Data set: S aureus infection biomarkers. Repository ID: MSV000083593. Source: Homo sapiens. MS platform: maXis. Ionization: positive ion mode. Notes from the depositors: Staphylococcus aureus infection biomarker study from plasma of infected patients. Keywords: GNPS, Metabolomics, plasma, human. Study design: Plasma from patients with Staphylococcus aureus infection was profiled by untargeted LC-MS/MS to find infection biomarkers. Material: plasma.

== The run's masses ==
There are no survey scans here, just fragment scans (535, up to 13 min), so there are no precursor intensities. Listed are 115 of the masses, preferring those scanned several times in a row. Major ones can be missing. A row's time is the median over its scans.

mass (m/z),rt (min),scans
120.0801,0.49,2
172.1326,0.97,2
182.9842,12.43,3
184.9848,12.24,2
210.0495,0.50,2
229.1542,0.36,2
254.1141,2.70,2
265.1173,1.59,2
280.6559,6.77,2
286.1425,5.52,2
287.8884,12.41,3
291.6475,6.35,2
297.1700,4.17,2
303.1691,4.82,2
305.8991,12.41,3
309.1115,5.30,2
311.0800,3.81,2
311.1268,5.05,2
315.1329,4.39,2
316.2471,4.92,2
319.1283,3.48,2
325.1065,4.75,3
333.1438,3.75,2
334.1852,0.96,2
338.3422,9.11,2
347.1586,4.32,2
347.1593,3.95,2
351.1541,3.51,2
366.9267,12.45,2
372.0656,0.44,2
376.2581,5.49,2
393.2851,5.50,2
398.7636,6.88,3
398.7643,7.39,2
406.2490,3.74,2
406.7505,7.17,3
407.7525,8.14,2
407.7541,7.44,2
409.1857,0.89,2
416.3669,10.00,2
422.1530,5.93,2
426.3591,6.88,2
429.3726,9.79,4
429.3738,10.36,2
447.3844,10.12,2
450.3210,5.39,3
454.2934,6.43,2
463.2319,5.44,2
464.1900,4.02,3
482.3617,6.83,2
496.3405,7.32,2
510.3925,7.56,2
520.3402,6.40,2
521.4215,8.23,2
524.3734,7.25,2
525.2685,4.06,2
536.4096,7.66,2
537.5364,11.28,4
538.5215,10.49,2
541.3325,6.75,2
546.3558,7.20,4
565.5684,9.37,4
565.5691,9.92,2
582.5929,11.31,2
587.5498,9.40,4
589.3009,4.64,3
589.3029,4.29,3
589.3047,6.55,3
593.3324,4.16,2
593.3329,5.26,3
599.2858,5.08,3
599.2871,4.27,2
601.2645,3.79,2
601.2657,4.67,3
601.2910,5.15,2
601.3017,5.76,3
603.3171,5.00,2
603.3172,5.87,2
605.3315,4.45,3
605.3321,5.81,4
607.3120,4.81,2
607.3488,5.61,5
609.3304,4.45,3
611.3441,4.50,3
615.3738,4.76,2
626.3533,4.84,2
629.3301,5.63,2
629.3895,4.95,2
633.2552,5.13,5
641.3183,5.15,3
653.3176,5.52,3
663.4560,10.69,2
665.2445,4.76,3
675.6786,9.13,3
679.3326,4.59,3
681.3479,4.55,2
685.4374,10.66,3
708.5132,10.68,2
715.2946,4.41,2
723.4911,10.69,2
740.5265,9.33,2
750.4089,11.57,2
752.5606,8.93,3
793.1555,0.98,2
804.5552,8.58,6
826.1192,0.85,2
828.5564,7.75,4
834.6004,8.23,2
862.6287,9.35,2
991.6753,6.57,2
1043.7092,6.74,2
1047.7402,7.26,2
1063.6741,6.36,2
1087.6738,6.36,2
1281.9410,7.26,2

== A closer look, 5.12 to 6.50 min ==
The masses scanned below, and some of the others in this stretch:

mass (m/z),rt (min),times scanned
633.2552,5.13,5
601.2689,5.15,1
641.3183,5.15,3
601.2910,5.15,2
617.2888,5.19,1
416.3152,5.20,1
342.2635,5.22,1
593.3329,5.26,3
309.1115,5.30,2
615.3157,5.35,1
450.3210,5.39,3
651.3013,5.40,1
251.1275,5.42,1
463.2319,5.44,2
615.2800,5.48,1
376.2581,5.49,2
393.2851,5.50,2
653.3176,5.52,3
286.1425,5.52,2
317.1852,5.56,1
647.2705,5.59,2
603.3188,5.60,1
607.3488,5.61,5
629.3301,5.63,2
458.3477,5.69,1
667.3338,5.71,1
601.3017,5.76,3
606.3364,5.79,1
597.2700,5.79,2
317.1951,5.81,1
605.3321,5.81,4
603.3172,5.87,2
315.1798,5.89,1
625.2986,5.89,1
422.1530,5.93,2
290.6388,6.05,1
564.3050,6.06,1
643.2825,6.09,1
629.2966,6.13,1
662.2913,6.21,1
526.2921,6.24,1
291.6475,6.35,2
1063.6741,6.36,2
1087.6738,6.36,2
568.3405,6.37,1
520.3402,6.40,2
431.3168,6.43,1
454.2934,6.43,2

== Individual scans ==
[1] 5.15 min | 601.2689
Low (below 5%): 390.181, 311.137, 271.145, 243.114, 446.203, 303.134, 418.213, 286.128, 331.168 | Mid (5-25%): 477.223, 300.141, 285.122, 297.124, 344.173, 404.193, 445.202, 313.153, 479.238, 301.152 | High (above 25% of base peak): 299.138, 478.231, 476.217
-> C33H37N4O7+; most likely C33H36N4O7 as [M+H]+. No structure assigned. Class: Tetrapyrroles and derivatives. This scan alone may not settle the call.
Candidates for C33H36N4O7 [M+H]+, with the chance of each: C=CC1=C(C)C(=Cc2[nH]c(Cc3[nH]c(C=C4NC(=O)C(C)=C4C=C)c(C)c3CCC(=O)O)c(CCC(=O)O)c2C)[NH+]([O-])C1=O 0.04; C=CC1=C(C)C(=Cc2[nH]c(Cc3[nH]c(C4OC45NC(=O)C(C)=C5C=C)c(C)c3CCC(=O)O)c(CCC(=O)O)c2C)NC1=O 0.03; C=CC1=C(C)C(=Cc2[nH]c(Cc3[nH]c(C=C4NC(=O)C(C)=C4C4CO4)c(C)c3CCC(=O)O)c(CCC(=O)O)c2C)NC1=O (in silico) 0.03; none of these 0.90
Peaks: 478.231 = C27H32N3O5+ loss of C6H5NO2

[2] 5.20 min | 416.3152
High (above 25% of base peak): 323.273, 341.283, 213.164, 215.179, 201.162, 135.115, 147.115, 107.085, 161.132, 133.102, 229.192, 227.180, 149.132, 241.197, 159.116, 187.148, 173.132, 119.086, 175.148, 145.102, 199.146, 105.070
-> [M+H-H2O]+ of C26H43NO4; probably Glycolithocholic acid, CC(CCC(=O)NCC(=O)O)C1CCC2C3CCC4CC(O)CCC4(C)C3CCC12C or a near isomer. Class: Steroids and steroid derivatives.
Candidates for C26H43NO4 [M+H-H2O]+, with the chance of each: Glycolithocholic acid, CC(CCC(=O)NCC(=O)O)C1CCC2C3CCC4CC(O)CCC4(C)C3CCC12C 0.22; none of these 0.78
Peaks: 105.070 = C8H9+; 107.085 = C8H11+; 119.086 = C9H11+; 133.102 = C10H13+; 135.115 = C10H15+; 145.102 = C11H13+; 147.115 = C11H15+; 149.132 = C11H17+; 159.116 = C12H15+; 161.132 = C12H17+; 173.132 = C13H17+; 175.148 = C13H19+; 187.148 = C14H19+; 199.146 = C15H19+; 201.162 = C15H21+; 213.164 = C16H21+; 215.179 = C16H23+; 227.180 = C17H23+ loss of C9H19NO3; 241.197 = C18H25+ loss of C8H17NO3; 323.273 = C24H35+ loss of C2H7NO3; 341.283 = C24H37O+ loss of C2H5NO2

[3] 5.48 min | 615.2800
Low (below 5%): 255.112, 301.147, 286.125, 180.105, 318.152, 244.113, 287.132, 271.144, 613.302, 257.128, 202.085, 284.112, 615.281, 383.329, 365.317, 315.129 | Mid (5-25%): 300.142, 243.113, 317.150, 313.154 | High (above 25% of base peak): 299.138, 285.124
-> Best ion formula, uncertain: C34H39N4O7+.
Peaks: 243.113 = C14H15N2O2+; 615.281 = C34H39N4O7+ (precursor)

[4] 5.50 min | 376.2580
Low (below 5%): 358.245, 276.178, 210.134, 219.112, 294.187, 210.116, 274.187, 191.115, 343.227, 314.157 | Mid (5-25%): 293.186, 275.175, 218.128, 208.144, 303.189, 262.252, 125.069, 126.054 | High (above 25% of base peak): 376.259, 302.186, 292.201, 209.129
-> [M+H]+ of C21H33N3O3, probably CC(C)(C)C(=O)Nc1cc(NC(=O)C(C)(C)C)cc(NC(=O)C(C)(C)C)c1. Class: Benzene and substituted derivatives.
Candidates for C21H33N3O3 [M+H]+, with the chance of each: CC(C)(C)C(=O)Nc1cc(NC(=O)C(C)(C)C)cc(NC(=O)C(C)(C)C)c1 0.70; none of these 0.30
Peaks: 126.054 = C6H8NO2+; 208.144 = C11H18N3O+ loss of C10H16O2; 209.129 = C11H17N2O2+ loss of C10H17NO; 218.128 = C12H16N3O+ loss of C9H18O2; 219.112 = C12H15N2O2+ loss of C9H19NO; 262.252 = C18H32N+ loss of C3H2N2O3; 275.175 = C16H23N2O2+ (*c1cc(NC(=O)C(C)(C)C)cc(NC(=O)C(C)(C)C)c1); 292.201 = C16H26N3O2+ (*Nc1cc(NC(=O)C(C)(C)C)cc(NC(=O)C(C)(C)C)c1); 293.186 = C16H25N2O3+ loss of C5H9N; 302.186 = C17H24N3O2+ loss of C4H10O; 358.245 = C21H32N3O2+ loss of H2O; 376.259 = C21H34N3O3+ (precursor)

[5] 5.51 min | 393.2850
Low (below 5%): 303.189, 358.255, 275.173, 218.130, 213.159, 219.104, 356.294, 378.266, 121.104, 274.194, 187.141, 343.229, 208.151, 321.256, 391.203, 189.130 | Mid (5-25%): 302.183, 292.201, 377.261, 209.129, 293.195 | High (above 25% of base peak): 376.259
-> Comes out with scan 4, and the two masses fit one molecule, C21H33N3O3, as [M+H]+ there and [M+NH4]+ here. [M+NH4]+ of C21H33N3O3; best candidate, uncertain: CC(C)(C)C(=O)Nc1cc(NC(=O)C(C)(C)C)cc(NC(=O)C(C)(C)C)c1.
Candidates for C21H33N3O3 [M+NH4]+, with the chance of each: CC(C)(C)C(=O)Nc1cc(NC(=O)C(C)(C)C)cc(NC(=O)C(C)(C)C)c1 0.65; N-[3,5-bis(2-methylbutanoylamino)phenyl]-2-methylbutanamide, CCC(C)C(=O)Nc1cc(NC(=O)C(C)CC)cc(NC(=O)C(C)CC)c1 0.05; none of these 0.30
Peaks: 209.129 = C11H17N2O2+ loss of C10H20N2O; 292.201 = C16H26N3O2+ loss of C5H11NO; 293.195 = C15H25N4O2+ loss of C6H12O; 376.259 = C21H34N3O3+ loss of NH3

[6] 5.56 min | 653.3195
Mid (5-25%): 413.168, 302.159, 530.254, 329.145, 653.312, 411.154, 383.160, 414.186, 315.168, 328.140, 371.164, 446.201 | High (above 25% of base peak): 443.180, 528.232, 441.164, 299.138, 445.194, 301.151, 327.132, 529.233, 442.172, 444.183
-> Formula candidates: C39H45N2O7+, score 0.10; C34H45N4O9+, score 0.10. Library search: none.

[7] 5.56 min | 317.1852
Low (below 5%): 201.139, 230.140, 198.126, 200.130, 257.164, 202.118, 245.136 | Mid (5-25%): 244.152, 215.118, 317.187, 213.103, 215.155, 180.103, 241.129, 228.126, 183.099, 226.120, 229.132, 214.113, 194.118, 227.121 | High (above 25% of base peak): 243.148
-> [M+H]+ of C18H24N2O3; a weak lead is CCC1=C(C)C(=O)NC1=Cc1[nH]c(C)c(CCC(=O)OC)c1C or something close to it. Class: Tetrapyrroles and derivatives.
Candidates for C18H24N2O3 [M+H]+, with the chance of each: CCC1=C(C)C(=O)NC1=Cc1[nH]c(C)c(CCC(=O)OC)c1C 0.17; CCC1=C(C)C(=O)NC1=Cc1[nH]c(C)c(C)c1CCC(=O)OC 0.07; none of these 0.76
Peaks: 180.103 = C10H14NO2+ loss of C8H11NO; 183.099 = C10H15O3+ loss of C8H10N2; 194.118 = C11H16NO2+ loss of C7H9NO; 198.126 = C14H16N+ loss of C4H9NO3; 201.139 = C13H17N2+ loss of C5H8O3; 213.103 = C13H13N2O+ loss of C5H12O2; 215.118 = C13H15N2O+ loss of C5H10O2; 215.155 = C14H19N2+ loss of C4H6O3; 229.132 = C14H17N2O+ loss of C4H8O2; 243.148 = C15H19N2O+ loss of C3H6O2; 317.187 = C18H25N2O3+ (precursor)

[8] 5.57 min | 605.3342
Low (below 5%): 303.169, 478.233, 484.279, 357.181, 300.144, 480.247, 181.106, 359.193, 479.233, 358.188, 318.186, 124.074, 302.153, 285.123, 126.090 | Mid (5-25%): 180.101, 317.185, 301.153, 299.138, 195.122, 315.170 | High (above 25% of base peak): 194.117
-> C34H45N4O6+; most likely C34H44N4O6 as [M+H]+. No structure assigned. Class: Tetrapyrroles and derivatives.
Peaks: 180.101 = C10H14NO2+; 194.117 = C11H16NO2+; 317.185 = C18H25N2O3+

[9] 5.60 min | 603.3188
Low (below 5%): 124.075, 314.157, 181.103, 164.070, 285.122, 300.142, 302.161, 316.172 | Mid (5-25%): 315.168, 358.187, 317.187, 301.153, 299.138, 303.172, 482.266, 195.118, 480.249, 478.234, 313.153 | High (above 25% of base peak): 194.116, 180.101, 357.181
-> C34H43N4O6+; most likely C34H42N4O6 as [M+H]+. No structure assigned. Class: Tetrapyrroles and derivatives.
Candidates for C34H42N4O6 [M+H]+, with the chance of each: C=CC1=C(C)C(Cc2[nH]c(Cc3[nH]c(CC4NC(=O)C(C)=C4C=C)c(C)c3CCC(=O)O)c(CCC(=O)OC)c2C)NC1=O (in silico) 0.06; C=CC1=C(C)C(Cc2[nH]c(Cc3[nH]c(CC4NC(=O)C(C)=C4C=C)c(C)c3CCC(=O)OC)c(CCC(=O)O)c2C)NC1=O (in silico) 0.05; C=CC1=C(C)C(Cc2[nH]c(Cc3[nH]c(CC4NC(=O)C(C=C)=C4C)c(C)c3CCC(=O)OC)c(CCC(=O)O)c2C)NC1=O (in silico) 0.03; none of these 0.86
Peaks: 180.101 = C10H14NO2+; 194.116 = C11H16NO2+

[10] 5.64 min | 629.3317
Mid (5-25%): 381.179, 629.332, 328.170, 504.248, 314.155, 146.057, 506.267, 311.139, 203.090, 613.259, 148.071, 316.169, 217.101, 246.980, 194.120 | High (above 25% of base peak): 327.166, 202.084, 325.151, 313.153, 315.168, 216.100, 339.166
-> C34H46N4NaO6+; most likely C34H46N4O6 as [M+Na]+. No structure assigned.
Candidates for C34H46N4O6 [M+Na]+, with the chance of each: CCC1=C(C)C(C(C)c2[nH]c(Cc3[nH]c(CC4NC(=O)C(C)=C4CC)c(C)c3CCC(=O)O)c(CCC(=O)O)c2C)NC1=O 0.15; none of these 0.85
Peaks: 148.071 = C4H10N3O3+; 629.332 = C34H46N4NaO6+ (precursor)

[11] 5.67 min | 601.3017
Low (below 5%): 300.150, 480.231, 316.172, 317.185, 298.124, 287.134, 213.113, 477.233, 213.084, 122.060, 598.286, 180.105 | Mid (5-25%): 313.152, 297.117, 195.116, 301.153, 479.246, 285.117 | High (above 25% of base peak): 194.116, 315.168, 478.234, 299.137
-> C34H41N4O6+; most likely C34H40N4O6 as [M+H]+. No structure assigned. Class: Tetrapyrroles and derivatives.
Peaks: 194.116 = C11H16NO2+; 195.116 = C15H15+; 285.117 = C11H17N4O5+; 297.117 = C12H17N4O5+; 300.150 = C20H18N3+; 480.231 = C30H30N3O3+ loss of C4H11NO3

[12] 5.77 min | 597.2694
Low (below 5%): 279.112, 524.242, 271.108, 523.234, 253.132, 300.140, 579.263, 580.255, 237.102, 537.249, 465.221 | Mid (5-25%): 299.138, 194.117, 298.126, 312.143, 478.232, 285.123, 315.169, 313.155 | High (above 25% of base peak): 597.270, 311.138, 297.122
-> C34H37N4O6+; most likely C34H36N4O6 as [M+H]+. No structure assigned. Class: Tetrapyrroles and derivatives.
Candidates for C34H36N4O6 [M+H]+, with the chance of each: C=CC1=C(C)C(C=c2[nH]c(=Cc3[nH]c(C=C4NC(=O)C(C)=C4C=C)c(C)c3CCC(=O)O)c(CCC(=O)OC)c2C)=NC1=O (in silico) 0.05; C=CC1=C(C)C(C=c2[nH]c(=Cc3[nH]c(C=C4NC(=O)C(C)=C4C=C)c(C)c3CCC(=O)OC)c(CCC(=O)O)c2C)=NC1=O (in silico) 0.05; none of these 0.90
Peaks: 194.117 = C11H16NO2+; 285.123 = C16H17N2O3+; 313.155 = C18H21N2O3+; 524.242 = C33H34NO5+ loss of CH3N3O; 597.270 = C34H37N4O6+ (precursor)

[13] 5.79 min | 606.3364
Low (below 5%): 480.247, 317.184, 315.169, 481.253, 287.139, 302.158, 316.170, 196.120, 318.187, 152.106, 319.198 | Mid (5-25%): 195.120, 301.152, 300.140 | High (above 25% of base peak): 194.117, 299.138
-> C34H45N4O6+; most likely C34H44N4O6 as [M+H]+. No structure assigned. Class: Tetrapyrroles and derivatives. The selected precursor is its M+1 isotope peak.

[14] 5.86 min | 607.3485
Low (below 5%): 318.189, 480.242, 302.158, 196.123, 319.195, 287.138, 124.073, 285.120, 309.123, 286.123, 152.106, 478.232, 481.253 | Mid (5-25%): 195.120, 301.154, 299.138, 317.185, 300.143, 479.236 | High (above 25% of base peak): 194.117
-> This mass peaks at the same time as that of scan 10, and the two masses fit one molecule, C34H46N4O6, as [M+Na]+ there and [M+H]+ here. The ion is then C34H47N4O6+.
Peaks: 194.117 = C11H16NO2+; 300.143 = C14H22NO6+; 479.236 = C31H31N2O3+; 480.242 = C28H34NO6+ loss of C6H13N3

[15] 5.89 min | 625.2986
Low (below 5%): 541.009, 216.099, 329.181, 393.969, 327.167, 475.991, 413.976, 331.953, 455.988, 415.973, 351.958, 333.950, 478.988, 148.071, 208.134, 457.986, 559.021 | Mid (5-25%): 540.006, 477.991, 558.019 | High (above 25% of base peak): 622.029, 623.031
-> Composition C34H42N4NaO6+; not identified further. This ion alone may not settle the call. Some main peaks are unassigned, so the spectrum may be mixed.

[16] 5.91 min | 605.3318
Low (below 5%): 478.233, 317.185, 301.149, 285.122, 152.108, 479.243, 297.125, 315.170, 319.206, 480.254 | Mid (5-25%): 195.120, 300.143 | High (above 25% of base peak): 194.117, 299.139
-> C34H45N4O6+; most likely C34H44N4O6 as [M+H]+. No structure assigned. Class: Tetrapyrroles and derivatives. This scan alone may not settle the call.
Peaks: 194.117 = C11H16NO2+; 299.139 = C17H19N2O3+

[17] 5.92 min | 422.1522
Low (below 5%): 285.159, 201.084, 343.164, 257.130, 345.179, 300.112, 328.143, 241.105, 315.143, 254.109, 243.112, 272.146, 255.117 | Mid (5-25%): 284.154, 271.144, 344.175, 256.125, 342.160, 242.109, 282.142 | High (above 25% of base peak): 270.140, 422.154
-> [M+H]+ of C20H24FN3O4S; a weak lead is CC(C)c1nc(N(C)S(C)(=O)=O)nc(-c2ccc(F)cc2)c1C=CC1OCCO1 or something close to it.
Peaks: 242.109 = C14H13FN3+ loss of C6H12O4S; 270.140 = C16H17FN3+ loss of C4H8O4S; 284.154 = C17H19FN3+ loss of C3H6O4S; 344.175 = C19H23FN3O2+ loss of CH2O2S; 422.154 = C20H25FN3O4S+ (precursor)

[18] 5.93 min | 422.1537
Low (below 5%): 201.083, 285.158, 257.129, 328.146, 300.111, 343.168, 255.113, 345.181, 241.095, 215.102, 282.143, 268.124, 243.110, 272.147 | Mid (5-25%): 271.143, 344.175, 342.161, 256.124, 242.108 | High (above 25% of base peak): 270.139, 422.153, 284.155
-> [M+H]+ of C20H24FN3O4S; a weak lead is CC(C)c1nc(N(C)S(C)(=O)=O)nc(-c2ccc(F)cc2)c1C=CC1OCCO1 or something close to it.
Peaks: 201.083 = C12H10FN2+; 242.108 = C14H13FN3+ loss of C6H12O4S; 256.124 = C15H15FN3+ loss of C5H10O4S; 270.139 = C16H17FN3+ loss of C4H8O4S; 284.155 = C17H19FN3+ loss of C3H6O4S; 344.175 = C19H23FN3O2+ loss of CH2O2S; 422.153 = C20H25FN3O4S+ (precursor)

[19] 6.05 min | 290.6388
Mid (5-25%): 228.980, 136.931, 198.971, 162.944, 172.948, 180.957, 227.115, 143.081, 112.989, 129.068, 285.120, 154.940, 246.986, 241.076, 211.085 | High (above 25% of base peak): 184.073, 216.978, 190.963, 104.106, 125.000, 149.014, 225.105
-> Formula: undetermined. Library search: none.

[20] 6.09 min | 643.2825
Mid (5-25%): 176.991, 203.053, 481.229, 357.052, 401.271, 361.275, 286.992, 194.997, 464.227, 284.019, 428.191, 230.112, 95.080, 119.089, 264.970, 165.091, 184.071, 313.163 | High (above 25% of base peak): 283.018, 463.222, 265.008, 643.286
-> Tentatively the lipid LPI 20:4 (C29H49O12P, [M+Na]+).
Peaks: 165.091 = C10H13O2+; 176.991 = C3H7NaO5P+; 264.970 = C5H7NaO9P+; 357.052 = C9H19NaO11P+; 401.271 = C25H37O4+; 463.222 = C23H37NaO6P+ loss of C6H12O6; 643.286 = C29H49NaO12P+ (precursor)

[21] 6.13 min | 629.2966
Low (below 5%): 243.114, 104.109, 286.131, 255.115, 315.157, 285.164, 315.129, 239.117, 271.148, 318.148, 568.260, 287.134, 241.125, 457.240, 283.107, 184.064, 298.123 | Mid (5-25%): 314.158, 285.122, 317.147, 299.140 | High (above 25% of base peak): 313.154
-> Best ion formula, uncertain: C35H41N4O7+. Class: Tetrapyrroles and derivatives.
Peaks: 243.114 = C14H15N2O2+

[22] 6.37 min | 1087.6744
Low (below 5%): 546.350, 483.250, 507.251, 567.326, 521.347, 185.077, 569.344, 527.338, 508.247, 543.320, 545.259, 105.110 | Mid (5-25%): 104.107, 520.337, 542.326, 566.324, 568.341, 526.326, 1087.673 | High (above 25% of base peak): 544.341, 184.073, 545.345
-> Composition C56H101N2O14P2+; not identified further. Some main peaks are unassigned, so the spectrum may be mixed.

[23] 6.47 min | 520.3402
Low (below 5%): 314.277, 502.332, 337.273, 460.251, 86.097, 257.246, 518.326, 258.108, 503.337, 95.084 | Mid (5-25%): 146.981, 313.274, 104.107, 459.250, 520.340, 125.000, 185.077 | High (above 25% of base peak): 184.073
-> Tentatively the lipid LPC 18:2 (C26H50NO7P, [M+H]+).
Peaks: 104.107 = C5H14NO+; 125.000 = C2H6O4P+; 184.073 = C5H15NO4P+; 313.274 = C19H37O3+; 520.340 = C26H51NO7P+ (precursor)

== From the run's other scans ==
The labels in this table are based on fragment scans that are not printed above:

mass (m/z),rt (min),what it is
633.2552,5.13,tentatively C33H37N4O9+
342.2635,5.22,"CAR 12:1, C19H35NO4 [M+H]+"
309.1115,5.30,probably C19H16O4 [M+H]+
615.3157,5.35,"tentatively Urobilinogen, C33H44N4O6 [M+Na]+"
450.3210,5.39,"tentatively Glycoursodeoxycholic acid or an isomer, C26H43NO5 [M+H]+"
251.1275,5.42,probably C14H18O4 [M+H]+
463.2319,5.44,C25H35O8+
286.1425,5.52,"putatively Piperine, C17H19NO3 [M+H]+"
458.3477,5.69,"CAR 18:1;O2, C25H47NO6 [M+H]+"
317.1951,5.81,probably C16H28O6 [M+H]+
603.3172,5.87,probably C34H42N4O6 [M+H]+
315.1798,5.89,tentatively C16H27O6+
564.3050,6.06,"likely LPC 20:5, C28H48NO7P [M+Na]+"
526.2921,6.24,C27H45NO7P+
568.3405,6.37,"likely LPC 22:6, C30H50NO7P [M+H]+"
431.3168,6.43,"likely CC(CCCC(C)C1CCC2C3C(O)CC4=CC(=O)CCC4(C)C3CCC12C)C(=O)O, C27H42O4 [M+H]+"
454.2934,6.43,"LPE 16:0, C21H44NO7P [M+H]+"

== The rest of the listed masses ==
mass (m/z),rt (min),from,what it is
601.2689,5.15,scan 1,probably C33H36N4O7 [M+H]+
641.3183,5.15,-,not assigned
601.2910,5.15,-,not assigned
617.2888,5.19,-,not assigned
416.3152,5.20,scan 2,"likely Glycolithocholic acid or an isomer, C26H43NO4 [M+H-H2O]+"
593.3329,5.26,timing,probably [M+H]+ of the molecule that gives 615.3157 (tentatively Urobilinogen)
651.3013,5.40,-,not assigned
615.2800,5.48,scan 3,tentatively C34H39N4O7+
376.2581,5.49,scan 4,"likely CC(C)(C)C(=O)Nc1cc(NC(=O)C(C)(C)C)cc(NC(=O)C(C)(C)C)c1, C21H33N3O3 [M+H]+, usually a lab contaminant"
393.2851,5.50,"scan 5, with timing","probably [M+NH4]+ of the molecule that gives 376.2581 (C21H33N3O3), usually a lab contaminant"
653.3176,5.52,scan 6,not assigned
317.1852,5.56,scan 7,"tentatively CCC1=C(C)C(=O)NC1=Cc1[nH]c(C)c(CCC(=O)OC)c1C or an isomer, C18H24N2O3 [M+H]+"
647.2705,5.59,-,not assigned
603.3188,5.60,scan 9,probably C34H42N4O6 [M+H]+
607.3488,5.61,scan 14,probably C34H46N4O6 [M+H]+
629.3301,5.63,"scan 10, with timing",probably [M+Na]+ of the molecule that gives 607.3488 (C34H46N4O6)
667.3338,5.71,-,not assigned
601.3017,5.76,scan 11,probably C34H40N4O6 [M+H]+
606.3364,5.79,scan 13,perhaps an isotope peak of C34H45N4O6+
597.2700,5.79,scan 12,probably C34H36N4O6 [M+H]+
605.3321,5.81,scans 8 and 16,probably C34H44N4O6 [M+H]+
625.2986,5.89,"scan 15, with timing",probably [M+Na]+ of the molecule that gives 603.3172 (C34H42N4O6)
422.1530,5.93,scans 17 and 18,"tentatively CC(C)c1nc(N(C)S(C)(=O)=O)nc(-c2ccc(F)cc2)c1C=CC1OCCO1 or an isomer, C20H24FN3O4S [M+H]+"
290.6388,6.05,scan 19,not assigned
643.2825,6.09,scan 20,"tentatively LPI 20:4, C29H49O12P [M+Na]+"
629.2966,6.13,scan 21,tentatively C35H41N4O7+
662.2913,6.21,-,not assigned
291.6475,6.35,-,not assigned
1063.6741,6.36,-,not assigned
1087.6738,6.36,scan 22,probably C56H101N2O14P2+ (the spectrum may be mixed)
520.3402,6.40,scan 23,"tentatively LPC 18:2, C26H50NO7P [M+H]+"

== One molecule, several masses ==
- At 5.35 min, 2 masses probably come from one molecule, tentatively Urobilinogen (C33H44N4O6): 615.3157 [M+Na]+ and 593.3329 [M+H]+.
- At 5.49 min, 2 masses probably come from one molecule, likely CC(C)(C)C(=O)Nc1cc(NC(=O)C(C)(C)C)cc(NC(=O)C(C)(C)C)c1 (C21H33N3O3), usually a lab contaminant: 376.2581 [M+H]+ and 393.2851 [M+NH4]+.
- At 5.61 min, 2 masses probably come from one molecule, C34H46N4O6: 607.3488 [M+H]+ and 629.3301 [M+Na]+.
- At 5.87 min, 2 masses probably come from one molecule, C34H42N4O6: 603.3172 [M+H]+ and 625.2986 [M+Na]+.